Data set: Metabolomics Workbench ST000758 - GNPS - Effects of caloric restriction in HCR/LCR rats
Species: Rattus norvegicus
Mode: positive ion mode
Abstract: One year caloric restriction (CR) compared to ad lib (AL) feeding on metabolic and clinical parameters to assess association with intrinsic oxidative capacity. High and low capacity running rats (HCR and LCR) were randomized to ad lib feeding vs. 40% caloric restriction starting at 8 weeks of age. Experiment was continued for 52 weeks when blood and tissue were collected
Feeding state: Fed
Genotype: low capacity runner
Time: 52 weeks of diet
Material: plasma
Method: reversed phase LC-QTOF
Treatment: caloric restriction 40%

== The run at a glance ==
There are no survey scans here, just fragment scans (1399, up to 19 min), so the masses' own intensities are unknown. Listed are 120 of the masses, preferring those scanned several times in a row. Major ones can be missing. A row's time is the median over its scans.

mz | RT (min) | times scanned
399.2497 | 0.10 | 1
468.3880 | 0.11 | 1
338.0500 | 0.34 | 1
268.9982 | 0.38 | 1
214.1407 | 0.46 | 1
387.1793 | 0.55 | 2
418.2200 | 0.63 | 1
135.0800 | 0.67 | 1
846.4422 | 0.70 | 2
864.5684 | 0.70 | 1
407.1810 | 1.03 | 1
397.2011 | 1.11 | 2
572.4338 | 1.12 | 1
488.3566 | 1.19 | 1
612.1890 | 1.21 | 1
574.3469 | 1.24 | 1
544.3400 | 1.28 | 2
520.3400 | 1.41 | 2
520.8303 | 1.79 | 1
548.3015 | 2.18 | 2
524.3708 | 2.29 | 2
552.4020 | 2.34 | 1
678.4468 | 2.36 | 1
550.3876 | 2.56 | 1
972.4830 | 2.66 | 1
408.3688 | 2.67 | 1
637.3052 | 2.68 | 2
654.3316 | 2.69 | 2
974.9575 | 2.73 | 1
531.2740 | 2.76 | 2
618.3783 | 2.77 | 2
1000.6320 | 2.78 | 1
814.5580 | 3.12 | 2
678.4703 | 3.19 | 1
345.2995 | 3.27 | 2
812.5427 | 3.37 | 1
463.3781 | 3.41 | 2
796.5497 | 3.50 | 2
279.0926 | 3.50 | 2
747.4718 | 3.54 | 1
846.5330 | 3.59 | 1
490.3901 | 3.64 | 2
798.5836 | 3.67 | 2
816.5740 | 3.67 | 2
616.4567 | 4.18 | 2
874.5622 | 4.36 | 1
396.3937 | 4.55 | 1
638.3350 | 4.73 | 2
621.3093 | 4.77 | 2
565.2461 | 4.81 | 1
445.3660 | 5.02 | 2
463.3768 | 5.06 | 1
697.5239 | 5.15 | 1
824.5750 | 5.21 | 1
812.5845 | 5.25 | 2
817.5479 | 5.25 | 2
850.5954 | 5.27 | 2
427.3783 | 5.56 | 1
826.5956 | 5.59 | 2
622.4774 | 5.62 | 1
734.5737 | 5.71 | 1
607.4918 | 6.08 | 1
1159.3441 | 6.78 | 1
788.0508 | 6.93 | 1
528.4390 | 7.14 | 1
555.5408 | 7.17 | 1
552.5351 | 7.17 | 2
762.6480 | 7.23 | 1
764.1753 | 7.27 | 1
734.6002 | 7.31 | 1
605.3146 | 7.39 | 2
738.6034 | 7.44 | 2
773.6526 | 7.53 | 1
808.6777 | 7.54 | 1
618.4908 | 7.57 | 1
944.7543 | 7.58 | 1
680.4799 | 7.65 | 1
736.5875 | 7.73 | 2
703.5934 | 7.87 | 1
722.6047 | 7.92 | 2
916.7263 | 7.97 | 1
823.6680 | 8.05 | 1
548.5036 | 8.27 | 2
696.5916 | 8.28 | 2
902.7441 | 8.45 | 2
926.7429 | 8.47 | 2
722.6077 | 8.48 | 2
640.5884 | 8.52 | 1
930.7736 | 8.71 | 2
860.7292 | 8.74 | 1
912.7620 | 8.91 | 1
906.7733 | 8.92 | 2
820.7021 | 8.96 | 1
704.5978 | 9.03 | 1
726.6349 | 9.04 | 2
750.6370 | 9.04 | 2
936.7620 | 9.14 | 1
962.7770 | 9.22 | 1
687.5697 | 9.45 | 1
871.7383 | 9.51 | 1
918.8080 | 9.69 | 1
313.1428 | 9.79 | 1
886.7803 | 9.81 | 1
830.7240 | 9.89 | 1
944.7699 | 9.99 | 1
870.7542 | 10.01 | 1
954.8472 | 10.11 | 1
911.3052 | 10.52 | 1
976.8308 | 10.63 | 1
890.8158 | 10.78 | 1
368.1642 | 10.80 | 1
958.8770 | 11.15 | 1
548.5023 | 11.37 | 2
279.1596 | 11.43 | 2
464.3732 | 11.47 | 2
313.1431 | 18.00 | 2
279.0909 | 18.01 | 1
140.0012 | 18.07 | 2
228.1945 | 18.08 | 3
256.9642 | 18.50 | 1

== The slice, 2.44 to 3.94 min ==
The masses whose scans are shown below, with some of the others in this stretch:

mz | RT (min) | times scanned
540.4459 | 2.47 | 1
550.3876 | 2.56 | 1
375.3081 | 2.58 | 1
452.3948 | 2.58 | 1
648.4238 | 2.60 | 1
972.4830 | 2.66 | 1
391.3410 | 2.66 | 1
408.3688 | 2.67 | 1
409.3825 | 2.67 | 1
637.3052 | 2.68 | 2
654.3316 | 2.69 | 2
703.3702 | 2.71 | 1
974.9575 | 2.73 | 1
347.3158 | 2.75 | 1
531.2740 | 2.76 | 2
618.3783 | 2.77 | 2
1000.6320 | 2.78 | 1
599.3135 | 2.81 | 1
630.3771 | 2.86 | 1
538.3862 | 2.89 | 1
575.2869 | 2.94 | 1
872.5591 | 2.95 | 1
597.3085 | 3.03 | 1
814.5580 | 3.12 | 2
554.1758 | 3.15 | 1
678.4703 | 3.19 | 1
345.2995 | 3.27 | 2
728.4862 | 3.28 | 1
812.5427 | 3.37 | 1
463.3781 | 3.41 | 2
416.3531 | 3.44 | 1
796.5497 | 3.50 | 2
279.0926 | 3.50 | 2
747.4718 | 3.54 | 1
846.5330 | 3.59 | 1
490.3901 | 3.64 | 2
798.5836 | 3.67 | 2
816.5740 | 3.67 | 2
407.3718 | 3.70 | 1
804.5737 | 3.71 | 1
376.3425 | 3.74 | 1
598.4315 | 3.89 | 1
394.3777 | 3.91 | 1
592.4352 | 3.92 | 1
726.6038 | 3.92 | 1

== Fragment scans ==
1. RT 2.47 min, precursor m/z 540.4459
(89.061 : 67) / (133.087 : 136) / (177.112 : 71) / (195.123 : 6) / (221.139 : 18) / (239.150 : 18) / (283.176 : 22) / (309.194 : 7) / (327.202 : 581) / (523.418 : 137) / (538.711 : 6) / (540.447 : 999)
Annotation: Ion C28H62NO8+, likely [M+NH4]+ of C28H58O8; structure open.
Chance of each structure for C28H58O8 [M+NH4]+:
0.26 CCCCCCCCCCCCCCOCCOCCOCCOCCOCCOCCOCCO
0.06 CCCCCCCCCCCCC(C)OCCOCCOCCOCCOCCOCCOCCO (in silico)
0.68 other

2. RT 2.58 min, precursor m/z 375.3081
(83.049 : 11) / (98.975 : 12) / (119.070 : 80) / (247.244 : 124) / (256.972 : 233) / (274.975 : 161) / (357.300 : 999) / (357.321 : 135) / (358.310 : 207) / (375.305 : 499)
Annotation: Precursor loses H2O to 357.300. By mass alone: 119.070 C5H11O3+. Candidate ion formulas, none certain: C21H43O5+ 0.82. If right, neutral C21H42O5, [M+H]+. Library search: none.

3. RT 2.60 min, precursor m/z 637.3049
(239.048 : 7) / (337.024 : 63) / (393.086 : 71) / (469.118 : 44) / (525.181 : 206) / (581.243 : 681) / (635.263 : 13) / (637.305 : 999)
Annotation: Precursor loses C4H8 to 581.243. Ion formula probably C33H51O8P2+. Another ion of the same compound would help confirm this.

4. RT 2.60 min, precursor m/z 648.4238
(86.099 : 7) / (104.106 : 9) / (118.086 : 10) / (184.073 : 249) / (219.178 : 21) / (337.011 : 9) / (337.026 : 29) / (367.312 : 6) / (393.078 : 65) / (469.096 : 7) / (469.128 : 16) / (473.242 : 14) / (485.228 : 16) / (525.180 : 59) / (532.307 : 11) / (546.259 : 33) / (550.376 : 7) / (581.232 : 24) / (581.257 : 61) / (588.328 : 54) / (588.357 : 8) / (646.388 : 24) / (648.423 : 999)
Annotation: Fragments: 532.307 C26H47NO8P+, 184.073 C5H15NO4P+. Ion formula probably C33H63NO9P+.

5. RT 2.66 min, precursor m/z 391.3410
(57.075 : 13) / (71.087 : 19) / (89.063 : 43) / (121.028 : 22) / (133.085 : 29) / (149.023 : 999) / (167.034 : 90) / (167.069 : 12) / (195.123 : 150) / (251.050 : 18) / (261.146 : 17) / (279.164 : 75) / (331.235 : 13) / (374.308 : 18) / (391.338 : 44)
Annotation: Composition C22H47O5+; not identified further. Another ion of the same compound would help confirm this.

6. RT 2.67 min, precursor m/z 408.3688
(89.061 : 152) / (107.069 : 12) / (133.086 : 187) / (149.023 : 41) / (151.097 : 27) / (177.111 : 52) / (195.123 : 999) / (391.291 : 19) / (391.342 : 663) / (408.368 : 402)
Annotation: Precursor loses NH3 to 391.342. [M+NH4]+ of C22H46O5; a weak lead is 2-[2-[2-(2-tetradecoxyethoxy)ethoxy]ethoxy]ethanol, CCCCCCCCCCCCCCOCCOCCOCCOCCO or something close to it. Likely class: Organooxygen compounds.

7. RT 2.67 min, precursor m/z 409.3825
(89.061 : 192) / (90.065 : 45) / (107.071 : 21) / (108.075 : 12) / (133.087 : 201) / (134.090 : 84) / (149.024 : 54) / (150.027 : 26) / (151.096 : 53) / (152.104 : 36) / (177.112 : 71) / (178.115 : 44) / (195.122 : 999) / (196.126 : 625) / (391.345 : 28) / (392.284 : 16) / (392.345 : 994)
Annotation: By mass alone: 133.087 C6H13O3+, 89.061 C4H9O2+. Commonly read as 133.087 (polyethylene glycol unit), 89.061 (polyethylene glycol unit), though other structures fit. No formula scored well. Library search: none.

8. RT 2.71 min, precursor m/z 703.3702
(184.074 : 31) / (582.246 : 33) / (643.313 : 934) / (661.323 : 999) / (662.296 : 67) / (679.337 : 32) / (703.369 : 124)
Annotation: Precursor loses C3H6 to 661.323. Candidate ion formulas, none certain: C38H55O12+ 0.08. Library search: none.

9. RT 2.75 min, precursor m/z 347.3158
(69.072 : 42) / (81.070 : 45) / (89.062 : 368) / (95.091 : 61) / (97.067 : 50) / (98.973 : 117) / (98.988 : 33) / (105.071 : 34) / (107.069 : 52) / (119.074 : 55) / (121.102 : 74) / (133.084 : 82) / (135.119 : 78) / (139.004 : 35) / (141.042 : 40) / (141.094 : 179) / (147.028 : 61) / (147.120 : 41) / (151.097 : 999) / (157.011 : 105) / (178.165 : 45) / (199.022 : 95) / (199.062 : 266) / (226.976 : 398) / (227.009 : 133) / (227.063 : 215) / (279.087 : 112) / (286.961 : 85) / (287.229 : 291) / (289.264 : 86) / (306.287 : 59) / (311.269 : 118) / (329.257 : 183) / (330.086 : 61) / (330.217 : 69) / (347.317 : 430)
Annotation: [M+H]+ of C20H42O4; a weak lead is 2-[2-(2-tetradecoxyethoxy)ethoxy]ethanol, CCCCCCCCCCCCCCOCCOCCOCCO or something close to it.

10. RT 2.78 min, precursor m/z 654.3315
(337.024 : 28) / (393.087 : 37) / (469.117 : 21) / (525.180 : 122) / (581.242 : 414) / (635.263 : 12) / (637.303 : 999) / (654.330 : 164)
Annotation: Fragment formulas: 637.303 C33H51O8P2+, 581.242 C29H43O8P2+, 525.180 C25H35O8P2+. [M+NH4]+ of C33H50O8P2; best candidate, uncertain: CC(C)(C)c1ccc(OP2(=O)OCC3(CO2)COP(=O)(Oc2ccc(C(C)(C)C)cc2C(C)(C)C)OC3)c(C(C)(C)C)c1.
Chance of each structure for C33H50O8P2 [M+NH4]+:
0.63 CC(C)(C)c1ccc(OP2(=O)OCC3(CO2)COP(=O)(Oc2ccc(C(C)(C)C)cc2C(C)(C)C)OC3)c(C(C)(C)C)c1
0.37 other

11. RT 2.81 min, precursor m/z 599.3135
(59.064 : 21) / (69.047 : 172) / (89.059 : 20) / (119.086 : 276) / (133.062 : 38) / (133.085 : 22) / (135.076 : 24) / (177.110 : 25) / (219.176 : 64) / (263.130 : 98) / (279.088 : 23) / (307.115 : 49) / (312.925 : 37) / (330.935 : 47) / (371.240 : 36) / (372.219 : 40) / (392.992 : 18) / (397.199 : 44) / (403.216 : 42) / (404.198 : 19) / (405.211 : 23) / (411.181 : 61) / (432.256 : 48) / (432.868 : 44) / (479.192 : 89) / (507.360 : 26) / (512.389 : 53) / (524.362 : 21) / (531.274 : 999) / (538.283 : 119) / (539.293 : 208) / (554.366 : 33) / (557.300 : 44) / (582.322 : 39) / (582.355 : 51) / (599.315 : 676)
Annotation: Precursor loses C2H4O2 to 539.293. By mass alone: 119.086 C9H11+. No formula scored well. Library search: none.

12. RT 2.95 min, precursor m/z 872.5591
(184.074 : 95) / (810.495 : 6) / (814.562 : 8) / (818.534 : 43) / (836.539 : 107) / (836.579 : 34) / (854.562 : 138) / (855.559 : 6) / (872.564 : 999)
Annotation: Precursor loses 2 H2O to 836.539. Ion formula probably C46H83NO12P+.

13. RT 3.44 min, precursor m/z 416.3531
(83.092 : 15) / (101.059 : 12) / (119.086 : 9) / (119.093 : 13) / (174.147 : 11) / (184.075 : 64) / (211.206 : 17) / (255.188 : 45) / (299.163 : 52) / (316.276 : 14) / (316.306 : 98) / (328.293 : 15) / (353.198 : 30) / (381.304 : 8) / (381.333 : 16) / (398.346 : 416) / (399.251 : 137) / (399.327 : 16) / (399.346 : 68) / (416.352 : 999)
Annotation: Precursor loses H2O to 398.346. Ion formula probably C27H46NO2+. This scan alone may not settle the call.

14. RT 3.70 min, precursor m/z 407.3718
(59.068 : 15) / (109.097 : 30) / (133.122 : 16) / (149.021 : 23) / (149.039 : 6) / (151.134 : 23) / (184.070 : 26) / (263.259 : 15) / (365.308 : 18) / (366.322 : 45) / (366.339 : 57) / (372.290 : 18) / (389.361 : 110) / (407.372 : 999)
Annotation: Precursor loses H2O to 389.361. By mass alone: 133.122 C7H17O2+. No formula scored well. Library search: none.

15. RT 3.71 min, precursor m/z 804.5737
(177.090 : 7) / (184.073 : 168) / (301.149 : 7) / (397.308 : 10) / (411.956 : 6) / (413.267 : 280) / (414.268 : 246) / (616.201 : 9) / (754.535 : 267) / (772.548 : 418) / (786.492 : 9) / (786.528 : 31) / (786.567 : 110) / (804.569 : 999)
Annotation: Precursor loses H2O to 786.567, CH4O to 772.548. No formula scored well. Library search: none.

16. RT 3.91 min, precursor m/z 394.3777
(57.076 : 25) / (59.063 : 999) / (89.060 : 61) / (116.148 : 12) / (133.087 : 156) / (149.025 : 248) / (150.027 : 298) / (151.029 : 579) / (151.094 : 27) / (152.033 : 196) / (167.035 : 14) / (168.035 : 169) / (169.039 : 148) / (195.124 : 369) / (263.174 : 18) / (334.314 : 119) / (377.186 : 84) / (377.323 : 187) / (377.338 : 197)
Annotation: By mass alone: 133.087 C6H13O3+, 89.060 C4H9O2+. Commonly read as 133.087 (polyethylene glycol unit), though other structures fit. No formula scored well. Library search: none.

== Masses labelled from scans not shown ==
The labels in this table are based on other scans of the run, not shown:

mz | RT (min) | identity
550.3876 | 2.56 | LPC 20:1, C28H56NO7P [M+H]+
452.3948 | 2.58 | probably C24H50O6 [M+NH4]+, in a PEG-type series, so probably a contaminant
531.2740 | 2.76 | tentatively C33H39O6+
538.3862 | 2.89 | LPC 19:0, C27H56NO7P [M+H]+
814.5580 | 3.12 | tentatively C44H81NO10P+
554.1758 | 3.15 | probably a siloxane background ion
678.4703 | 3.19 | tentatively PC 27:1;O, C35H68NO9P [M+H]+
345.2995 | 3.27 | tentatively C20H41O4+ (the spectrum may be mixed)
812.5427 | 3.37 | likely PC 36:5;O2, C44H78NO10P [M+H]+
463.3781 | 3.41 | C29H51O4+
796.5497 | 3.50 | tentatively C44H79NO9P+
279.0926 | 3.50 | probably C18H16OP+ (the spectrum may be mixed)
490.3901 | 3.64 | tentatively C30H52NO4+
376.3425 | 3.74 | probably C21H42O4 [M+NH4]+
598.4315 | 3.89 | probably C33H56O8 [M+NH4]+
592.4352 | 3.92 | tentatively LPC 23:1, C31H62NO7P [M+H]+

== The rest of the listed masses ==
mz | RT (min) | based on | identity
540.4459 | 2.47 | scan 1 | probably C28H58O8 [M+NH4]+, in a PEG-type series, so probably a contaminant
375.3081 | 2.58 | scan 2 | unknown
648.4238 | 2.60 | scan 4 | tentatively C33H63NO9P+
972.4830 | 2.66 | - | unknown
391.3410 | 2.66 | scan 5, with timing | probably [M+H]+ of the molecule that gives 408.3688 (C22H46O5), usually a lab contaminant
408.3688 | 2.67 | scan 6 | tentatively 2-[2-[2-(2-tetradecoxyethoxy)ethoxy]ethoxy]ethanol or an isomer, C22H46O5 [M+NH4]+, usually a lab contaminant
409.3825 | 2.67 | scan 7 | unknown
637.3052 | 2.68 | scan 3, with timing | probably [M+H]+ of the molecule that gives 654.3316 (C33H50O8P2), usually a lab contaminant
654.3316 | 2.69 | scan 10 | tentatively CC(C)(C)c1ccc(OP2(=O)OCC3(CO2)COP(=O)(Oc2ccc(C(C)(C)C)cc2C(C)(C)C)OC3)c(C(C)(C)C)c1, C33H50O8P2 [M+NH4]+, usually a lab contaminant
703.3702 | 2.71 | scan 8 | unknown
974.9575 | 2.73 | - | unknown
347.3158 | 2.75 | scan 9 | tentatively 2-[2-(2-tetradecoxyethoxy)ethoxy]ethanol or an isomer, C20H42O4 [M+H]+, usually a lab contaminant
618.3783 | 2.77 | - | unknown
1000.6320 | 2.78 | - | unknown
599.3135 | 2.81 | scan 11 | unknown
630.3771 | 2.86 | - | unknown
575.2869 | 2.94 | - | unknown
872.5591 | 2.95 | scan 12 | tentatively C46H83NO12P+
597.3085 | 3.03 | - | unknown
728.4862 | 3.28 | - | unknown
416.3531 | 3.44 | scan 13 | tentatively C27H46NO2+
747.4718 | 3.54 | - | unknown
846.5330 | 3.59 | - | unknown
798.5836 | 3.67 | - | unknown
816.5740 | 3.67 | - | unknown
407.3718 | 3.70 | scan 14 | unknown
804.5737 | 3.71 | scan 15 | unknown
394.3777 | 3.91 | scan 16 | unknown
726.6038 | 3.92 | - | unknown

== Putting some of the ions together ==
- At 2.67 min, 2 masses probably come from one molecule, tentatively 2-[2-[2-(2-tetradecoxyethoxy)ethoxy]ethoxy]ethanol or an isomer (C22H46O5), usually a lab contaminant: 408.3688 [M+NH4]+ and 391.3410 [M+H]+.
- At 2.69 min, 2 masses probably come from one molecule, tentatively CC(C)(C)c1ccc(OP2(=O)OCC3(CO2)COP(=O)(Oc2ccc(C(C)(C)C)cc2C(C)(C)C)OC3)c(C(C)(C)C)c1 (C33H50O8P2), usually a lab contaminant: 654.3316 [M+NH4]+ and 637.3052 [M+H]+.